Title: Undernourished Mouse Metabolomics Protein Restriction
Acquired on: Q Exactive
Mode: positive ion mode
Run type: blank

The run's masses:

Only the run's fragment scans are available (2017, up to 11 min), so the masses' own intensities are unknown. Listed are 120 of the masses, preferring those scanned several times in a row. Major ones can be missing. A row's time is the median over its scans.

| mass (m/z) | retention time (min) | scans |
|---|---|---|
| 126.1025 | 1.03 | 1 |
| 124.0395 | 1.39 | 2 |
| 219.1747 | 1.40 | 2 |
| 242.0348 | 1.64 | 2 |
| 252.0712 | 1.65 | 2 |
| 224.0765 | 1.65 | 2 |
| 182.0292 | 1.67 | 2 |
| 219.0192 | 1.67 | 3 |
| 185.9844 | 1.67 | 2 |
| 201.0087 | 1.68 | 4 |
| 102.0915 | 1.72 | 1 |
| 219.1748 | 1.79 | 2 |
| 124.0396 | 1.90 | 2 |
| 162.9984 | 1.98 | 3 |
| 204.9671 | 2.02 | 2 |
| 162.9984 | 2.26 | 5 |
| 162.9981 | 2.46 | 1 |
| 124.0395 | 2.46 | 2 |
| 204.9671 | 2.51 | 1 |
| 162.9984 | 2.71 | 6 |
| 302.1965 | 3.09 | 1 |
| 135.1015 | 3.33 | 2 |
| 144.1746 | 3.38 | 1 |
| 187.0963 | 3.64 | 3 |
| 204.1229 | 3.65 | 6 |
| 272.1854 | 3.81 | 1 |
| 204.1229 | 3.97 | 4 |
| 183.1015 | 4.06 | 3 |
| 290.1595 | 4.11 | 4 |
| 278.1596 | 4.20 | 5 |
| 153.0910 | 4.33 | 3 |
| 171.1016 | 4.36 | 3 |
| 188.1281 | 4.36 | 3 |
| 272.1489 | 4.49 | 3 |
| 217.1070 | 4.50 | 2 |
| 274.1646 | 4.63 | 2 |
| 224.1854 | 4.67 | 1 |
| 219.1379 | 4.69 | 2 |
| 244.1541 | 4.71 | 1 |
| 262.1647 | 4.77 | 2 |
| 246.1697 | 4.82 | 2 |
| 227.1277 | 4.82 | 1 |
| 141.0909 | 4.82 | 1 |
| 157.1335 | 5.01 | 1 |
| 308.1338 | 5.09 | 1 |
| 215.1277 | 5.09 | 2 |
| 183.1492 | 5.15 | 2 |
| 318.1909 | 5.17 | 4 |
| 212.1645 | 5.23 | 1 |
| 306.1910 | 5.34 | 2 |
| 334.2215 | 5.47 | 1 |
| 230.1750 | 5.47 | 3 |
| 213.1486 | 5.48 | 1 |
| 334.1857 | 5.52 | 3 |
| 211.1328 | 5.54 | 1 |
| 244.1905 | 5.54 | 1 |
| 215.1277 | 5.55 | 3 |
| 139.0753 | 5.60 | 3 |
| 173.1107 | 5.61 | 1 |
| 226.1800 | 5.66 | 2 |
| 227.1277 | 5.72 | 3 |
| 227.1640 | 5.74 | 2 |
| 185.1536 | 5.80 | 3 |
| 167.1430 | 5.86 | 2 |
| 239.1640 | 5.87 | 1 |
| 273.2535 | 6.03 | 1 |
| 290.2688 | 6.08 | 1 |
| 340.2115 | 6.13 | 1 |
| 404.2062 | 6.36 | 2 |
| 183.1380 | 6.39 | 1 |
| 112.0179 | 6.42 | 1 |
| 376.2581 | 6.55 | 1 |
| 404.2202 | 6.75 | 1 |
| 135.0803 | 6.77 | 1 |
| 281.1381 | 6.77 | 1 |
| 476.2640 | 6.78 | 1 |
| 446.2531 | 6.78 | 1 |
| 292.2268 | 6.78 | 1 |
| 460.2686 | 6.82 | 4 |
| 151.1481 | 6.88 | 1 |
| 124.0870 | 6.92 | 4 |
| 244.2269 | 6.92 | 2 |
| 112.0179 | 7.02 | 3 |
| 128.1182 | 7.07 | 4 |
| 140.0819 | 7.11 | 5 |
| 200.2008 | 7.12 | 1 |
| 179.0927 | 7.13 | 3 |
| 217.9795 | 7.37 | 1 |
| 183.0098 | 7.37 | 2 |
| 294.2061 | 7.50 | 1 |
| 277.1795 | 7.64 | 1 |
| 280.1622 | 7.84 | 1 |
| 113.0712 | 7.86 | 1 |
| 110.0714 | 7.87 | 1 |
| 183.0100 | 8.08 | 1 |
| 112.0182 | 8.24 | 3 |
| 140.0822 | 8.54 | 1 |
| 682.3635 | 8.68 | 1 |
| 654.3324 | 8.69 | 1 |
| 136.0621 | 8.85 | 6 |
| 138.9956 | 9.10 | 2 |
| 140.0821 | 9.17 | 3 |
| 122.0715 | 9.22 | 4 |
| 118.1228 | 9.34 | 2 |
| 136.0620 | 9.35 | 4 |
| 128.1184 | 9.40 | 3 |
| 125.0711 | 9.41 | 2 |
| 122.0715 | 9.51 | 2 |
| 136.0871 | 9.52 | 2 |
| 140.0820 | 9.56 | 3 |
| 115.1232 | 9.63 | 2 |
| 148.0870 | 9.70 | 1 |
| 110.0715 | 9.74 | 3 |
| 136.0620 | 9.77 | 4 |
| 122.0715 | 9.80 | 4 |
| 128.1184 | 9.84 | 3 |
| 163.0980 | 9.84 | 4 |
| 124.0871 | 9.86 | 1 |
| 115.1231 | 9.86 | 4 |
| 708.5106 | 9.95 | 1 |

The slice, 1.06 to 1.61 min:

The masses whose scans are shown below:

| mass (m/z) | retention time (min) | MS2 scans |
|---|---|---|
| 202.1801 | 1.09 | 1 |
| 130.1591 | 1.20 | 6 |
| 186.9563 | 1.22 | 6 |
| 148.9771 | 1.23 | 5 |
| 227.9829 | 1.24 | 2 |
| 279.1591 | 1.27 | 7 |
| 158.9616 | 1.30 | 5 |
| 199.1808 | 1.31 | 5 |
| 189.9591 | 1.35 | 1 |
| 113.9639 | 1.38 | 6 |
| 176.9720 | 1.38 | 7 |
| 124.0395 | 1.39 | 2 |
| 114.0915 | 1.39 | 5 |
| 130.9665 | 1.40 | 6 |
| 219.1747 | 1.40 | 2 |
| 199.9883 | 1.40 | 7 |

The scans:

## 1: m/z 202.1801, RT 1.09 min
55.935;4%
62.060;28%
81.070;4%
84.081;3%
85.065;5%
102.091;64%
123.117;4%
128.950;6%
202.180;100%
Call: 4-Hydroxy-1-(2-hydroxyethyl)-2,2,6,6-tetramethylpiperidine, C11H23NO2, [M+H]+, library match (level 2). SMILES CC1(C)CC(O)CC(C)(C)N1CCO Regioisomers cannot be ruled out by MS2.
Fragment ions:
62.060: C2H8NO+
81.070: C6H9+
84.081: C5H10N+ tetrahydropyridinium (piperidine type)
85.065: C5H9O+
102.091: C5H12NO+
123.117: C9H15+
202.180: C11H24NO2+ precursor

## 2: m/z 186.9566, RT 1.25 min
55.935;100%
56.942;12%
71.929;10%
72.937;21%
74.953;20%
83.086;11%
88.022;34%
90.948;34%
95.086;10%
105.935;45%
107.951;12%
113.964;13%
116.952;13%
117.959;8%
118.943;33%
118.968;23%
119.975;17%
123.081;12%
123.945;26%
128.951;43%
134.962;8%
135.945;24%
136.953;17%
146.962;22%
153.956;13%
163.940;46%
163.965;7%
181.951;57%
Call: Reads as inorganic or metal-containing ion. Estimated probability 0.80.

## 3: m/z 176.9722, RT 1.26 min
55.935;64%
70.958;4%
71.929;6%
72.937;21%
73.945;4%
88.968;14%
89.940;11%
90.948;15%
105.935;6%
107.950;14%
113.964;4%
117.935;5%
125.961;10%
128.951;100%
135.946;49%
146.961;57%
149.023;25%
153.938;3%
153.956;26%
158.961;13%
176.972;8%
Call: Reads as inorganic or metal-containing ion. Estimated probability 0.80.

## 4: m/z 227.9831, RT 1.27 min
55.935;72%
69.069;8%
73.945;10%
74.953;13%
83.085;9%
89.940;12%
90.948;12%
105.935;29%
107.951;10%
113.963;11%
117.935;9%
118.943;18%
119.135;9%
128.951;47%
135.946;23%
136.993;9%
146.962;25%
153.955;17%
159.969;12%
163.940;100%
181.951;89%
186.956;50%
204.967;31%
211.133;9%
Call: Reads as inorganic or metal-containing ion. Estimated probability 0.80.

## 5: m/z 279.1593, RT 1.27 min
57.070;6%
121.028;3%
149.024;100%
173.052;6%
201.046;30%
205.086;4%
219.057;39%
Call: Ion C16H23O4+, likely [M+H]+ of C16H22O4; structure open. A better scan would help confirm this. Estimated probability 0.84.
Ranked candidates for C16H22O4 [M+H]+:
Dibutyl phthalate, CCCCOC(=O)c1ccccc1C(=O)OCCCC: 35%
O=C1CCC2(CC1)OOC1(O2)C2CC3CC(C2)CC1C3: 14%
Diisobutyl phthalate, CC(C)COC(=O)c1ccccc1C(=O)OCC(C)C: 11%
Octyl hydrogen phthalate, CCCCCCCCOC(=O)c1ccccc1C(=O)O: 5%
not listed: 35%
Fragment ions:
57.070: C4H9+
149.024: C8H5O3+
205.086: C12H13O3+ loss of C4H10O

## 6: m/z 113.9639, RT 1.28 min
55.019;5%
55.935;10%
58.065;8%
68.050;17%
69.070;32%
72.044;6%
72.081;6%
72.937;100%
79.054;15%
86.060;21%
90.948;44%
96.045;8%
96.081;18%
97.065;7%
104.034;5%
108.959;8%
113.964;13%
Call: Probably not a sample metabolite as such: iron adduct ion, FeC2H4NO+. Estimated probability 0.97.

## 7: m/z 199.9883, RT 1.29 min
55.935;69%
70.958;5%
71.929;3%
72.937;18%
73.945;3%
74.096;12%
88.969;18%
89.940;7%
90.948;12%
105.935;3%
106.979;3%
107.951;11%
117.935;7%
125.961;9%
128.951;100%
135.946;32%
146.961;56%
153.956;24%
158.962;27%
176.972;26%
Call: Reads as inorganic or metal-containing ion. Estimated probability 0.80.

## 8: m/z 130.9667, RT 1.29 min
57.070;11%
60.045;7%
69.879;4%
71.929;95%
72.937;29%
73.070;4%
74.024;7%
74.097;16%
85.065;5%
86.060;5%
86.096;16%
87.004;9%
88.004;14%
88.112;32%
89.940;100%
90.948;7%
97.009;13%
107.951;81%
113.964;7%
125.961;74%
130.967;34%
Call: Reads as inorganic or metal-containing ion. Estimated probability 0.80.

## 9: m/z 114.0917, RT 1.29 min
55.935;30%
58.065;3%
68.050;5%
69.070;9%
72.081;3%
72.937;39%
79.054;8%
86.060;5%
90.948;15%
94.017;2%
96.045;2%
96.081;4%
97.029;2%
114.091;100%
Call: Ion C6H12NO+, likely [M+H]+ of C6H11NO; structure open.

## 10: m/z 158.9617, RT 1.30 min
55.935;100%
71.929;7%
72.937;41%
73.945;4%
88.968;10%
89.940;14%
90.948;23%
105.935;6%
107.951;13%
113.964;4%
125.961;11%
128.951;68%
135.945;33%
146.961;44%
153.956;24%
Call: Reads as salt cluster ion. Estimated probability 0.80.

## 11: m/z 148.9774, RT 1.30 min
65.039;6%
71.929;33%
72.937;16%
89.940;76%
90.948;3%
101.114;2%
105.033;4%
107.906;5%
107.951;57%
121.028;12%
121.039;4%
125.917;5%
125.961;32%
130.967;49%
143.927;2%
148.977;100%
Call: Reads as inorganic or metal-containing ion. Estimated probability 0.80.

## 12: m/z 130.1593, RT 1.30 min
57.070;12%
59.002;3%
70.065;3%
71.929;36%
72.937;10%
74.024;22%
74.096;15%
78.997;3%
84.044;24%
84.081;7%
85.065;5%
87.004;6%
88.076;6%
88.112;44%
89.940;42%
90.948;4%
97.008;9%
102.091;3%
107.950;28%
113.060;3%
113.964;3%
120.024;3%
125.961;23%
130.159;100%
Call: The ion is C8H20N+.

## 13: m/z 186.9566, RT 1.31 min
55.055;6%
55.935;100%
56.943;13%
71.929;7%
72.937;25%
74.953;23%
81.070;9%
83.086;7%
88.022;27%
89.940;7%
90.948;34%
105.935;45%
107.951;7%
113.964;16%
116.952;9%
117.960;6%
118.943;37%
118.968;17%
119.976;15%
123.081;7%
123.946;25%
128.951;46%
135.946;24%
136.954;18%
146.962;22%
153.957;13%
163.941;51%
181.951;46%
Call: Reads as inorganic or metal-containing ion. Estimated probability 0.80.

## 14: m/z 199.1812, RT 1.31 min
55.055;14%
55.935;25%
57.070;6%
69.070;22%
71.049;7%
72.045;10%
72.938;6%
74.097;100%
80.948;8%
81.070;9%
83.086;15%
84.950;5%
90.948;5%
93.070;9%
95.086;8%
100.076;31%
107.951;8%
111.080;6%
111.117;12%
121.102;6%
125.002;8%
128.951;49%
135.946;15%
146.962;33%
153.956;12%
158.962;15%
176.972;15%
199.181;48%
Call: Ion C11H23N2O+, likely [M+H]+ of C11H22N2O; structure open. Estimated probability 0.89.
Ranked candidates for C11H22N2O [M+H]+:
3-cyclohexyl-1,1-diethylurea, CCN(CC)C(=O)NC1CCCCC1: 45%
not listed: 55%
Fragment ions:
55.055: C4H7+
57.070: C4H9+
69.070: C5H9+
71.049: C4H7O+
72.045: C3H6NO+
74.097: C4H12N+
81.070: C6H9+
83.086: C6H11+
93.070: C7H9+
95.086: C7H11+
100.076: C5H10NO+ loss of C6H13N
111.080: C7H11O+ loss of C4H12N2
111.117: C8H15+ loss of C3H8N2O
121.102: C9H13+
199.181: C11H23N2O+ precursor

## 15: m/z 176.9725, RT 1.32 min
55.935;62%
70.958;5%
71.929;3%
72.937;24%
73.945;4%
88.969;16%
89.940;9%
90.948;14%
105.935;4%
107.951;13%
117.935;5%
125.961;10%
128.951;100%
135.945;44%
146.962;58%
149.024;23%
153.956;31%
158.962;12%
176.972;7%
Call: Reads as inorganic or metal-containing ion. Estimated probability 0.80.

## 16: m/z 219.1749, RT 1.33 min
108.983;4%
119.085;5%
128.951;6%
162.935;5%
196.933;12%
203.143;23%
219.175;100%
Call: Tentative composition C15H23O+. Estimated probability 0.80.
Fragment ions:
119.085: C9H11+
203.143: C14H19O+ loss of CH4
219.175: C15H23O+ precursor

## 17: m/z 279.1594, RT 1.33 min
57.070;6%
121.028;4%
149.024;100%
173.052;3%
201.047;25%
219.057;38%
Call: [M+H]+ of C16H22O4; probably Dibutyl phthalate, CCCCOC(=O)c1ccccc1C(=O)OCCCC or a near isomer. Estimated probability 0.81.
Fragment ions:
57.070: C4H9+
121.028: C7H5O2+
149.024: C8H5O3+

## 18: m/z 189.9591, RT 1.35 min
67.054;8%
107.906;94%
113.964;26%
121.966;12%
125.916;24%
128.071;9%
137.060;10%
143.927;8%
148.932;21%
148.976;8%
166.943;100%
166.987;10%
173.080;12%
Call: Reads as inorganic or metal-containing ion. Estimated probability 0.80.

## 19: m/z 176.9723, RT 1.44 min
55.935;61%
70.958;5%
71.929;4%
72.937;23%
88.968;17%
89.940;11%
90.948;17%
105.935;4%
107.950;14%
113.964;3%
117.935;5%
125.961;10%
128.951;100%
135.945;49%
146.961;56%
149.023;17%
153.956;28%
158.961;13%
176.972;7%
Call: Reads as inorganic or metal-containing ion. Estimated probability 0.80.

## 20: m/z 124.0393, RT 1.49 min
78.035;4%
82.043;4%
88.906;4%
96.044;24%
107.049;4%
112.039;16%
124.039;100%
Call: [M+H]+ of C6H5NO2; best candidate, uncertain: Picolinic acid, O=C(O)c1ccccn1. Estimated probability 0.61.
Ranked candidates for C6H5NO2 [M+H]+:
Picolinic acid, O=C(O)c1ccccn1: 61%
N-(2-formylbut-1-en-3-ynyl)formamide, C#CC(C=O)=CNC=O: 5%
2H-furo[3,2-e]oxazine, C1=Cc2ccoc2ON1: 4%
not listed: 30%
Fragment ions:
78.035: C5H4N+ loss of CH2O2
96.044: C5H6NO+ loss of CO
124.039: C6H6NO2+ precursor

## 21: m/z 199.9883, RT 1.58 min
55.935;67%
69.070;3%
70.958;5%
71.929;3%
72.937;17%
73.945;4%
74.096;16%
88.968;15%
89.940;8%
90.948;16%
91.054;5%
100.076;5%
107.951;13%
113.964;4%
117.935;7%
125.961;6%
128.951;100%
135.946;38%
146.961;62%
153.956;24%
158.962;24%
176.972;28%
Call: Reads as inorganic or metal-containing ion. Estimated probability 0.80.

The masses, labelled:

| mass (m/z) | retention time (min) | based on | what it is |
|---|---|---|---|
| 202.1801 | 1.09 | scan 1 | putatively 4-Hydroxy-1-(2-hydroxyethyl)-2,2,6,6-tetramethylpiperidine, C11H23NO2 [M+H]+, usually a lab contaminant |
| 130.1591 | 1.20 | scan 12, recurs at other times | probably C8H20N+ (perhaps background, or a peak's tail) |
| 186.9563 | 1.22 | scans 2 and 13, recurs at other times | probably an inorganic or metal-containing ion (perhaps background, or a peak's tail) |
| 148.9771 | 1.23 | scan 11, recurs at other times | probably an inorganic or metal-containing ion (perhaps background, or a peak's tail) |
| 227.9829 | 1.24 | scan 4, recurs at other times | probably an inorganic or metal-containing ion (perhaps background, or a peak's tail) |
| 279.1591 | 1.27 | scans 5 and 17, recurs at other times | likely Dibutyl phthalate or an isomer, C16H22O4 [M+H]+, usually a lab contaminant (perhaps background, or a peak's tail) |
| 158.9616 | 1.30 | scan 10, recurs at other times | probably a salt cluster ion (perhaps background, or a peak's tail) |
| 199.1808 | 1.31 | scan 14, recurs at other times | probably C11H22N2O [M+H]+ (perhaps background, or a peak's tail) |
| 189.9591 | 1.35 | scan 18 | probably an inorganic or metal-containing ion |
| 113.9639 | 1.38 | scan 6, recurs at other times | probably an iron adduct ion (perhaps background, or a peak's tail) |
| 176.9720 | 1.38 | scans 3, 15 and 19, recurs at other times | probably an inorganic or metal-containing ion (perhaps background, or a peak's tail) |
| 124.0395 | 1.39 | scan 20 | tentatively Picolinic acid, C6H5NO2 [M+H]+ |
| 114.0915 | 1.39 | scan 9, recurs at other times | probably C6H11NO [M+H]+ (perhaps background, or a peak's tail) |
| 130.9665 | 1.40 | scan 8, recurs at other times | probably an inorganic or metal-containing ion (perhaps background, or a peak's tail) |
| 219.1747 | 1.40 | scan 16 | tentatively C15H23O+ |
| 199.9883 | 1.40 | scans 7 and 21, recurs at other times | probably an inorganic or metal-containing ion (perhaps background, or a peak's tail) |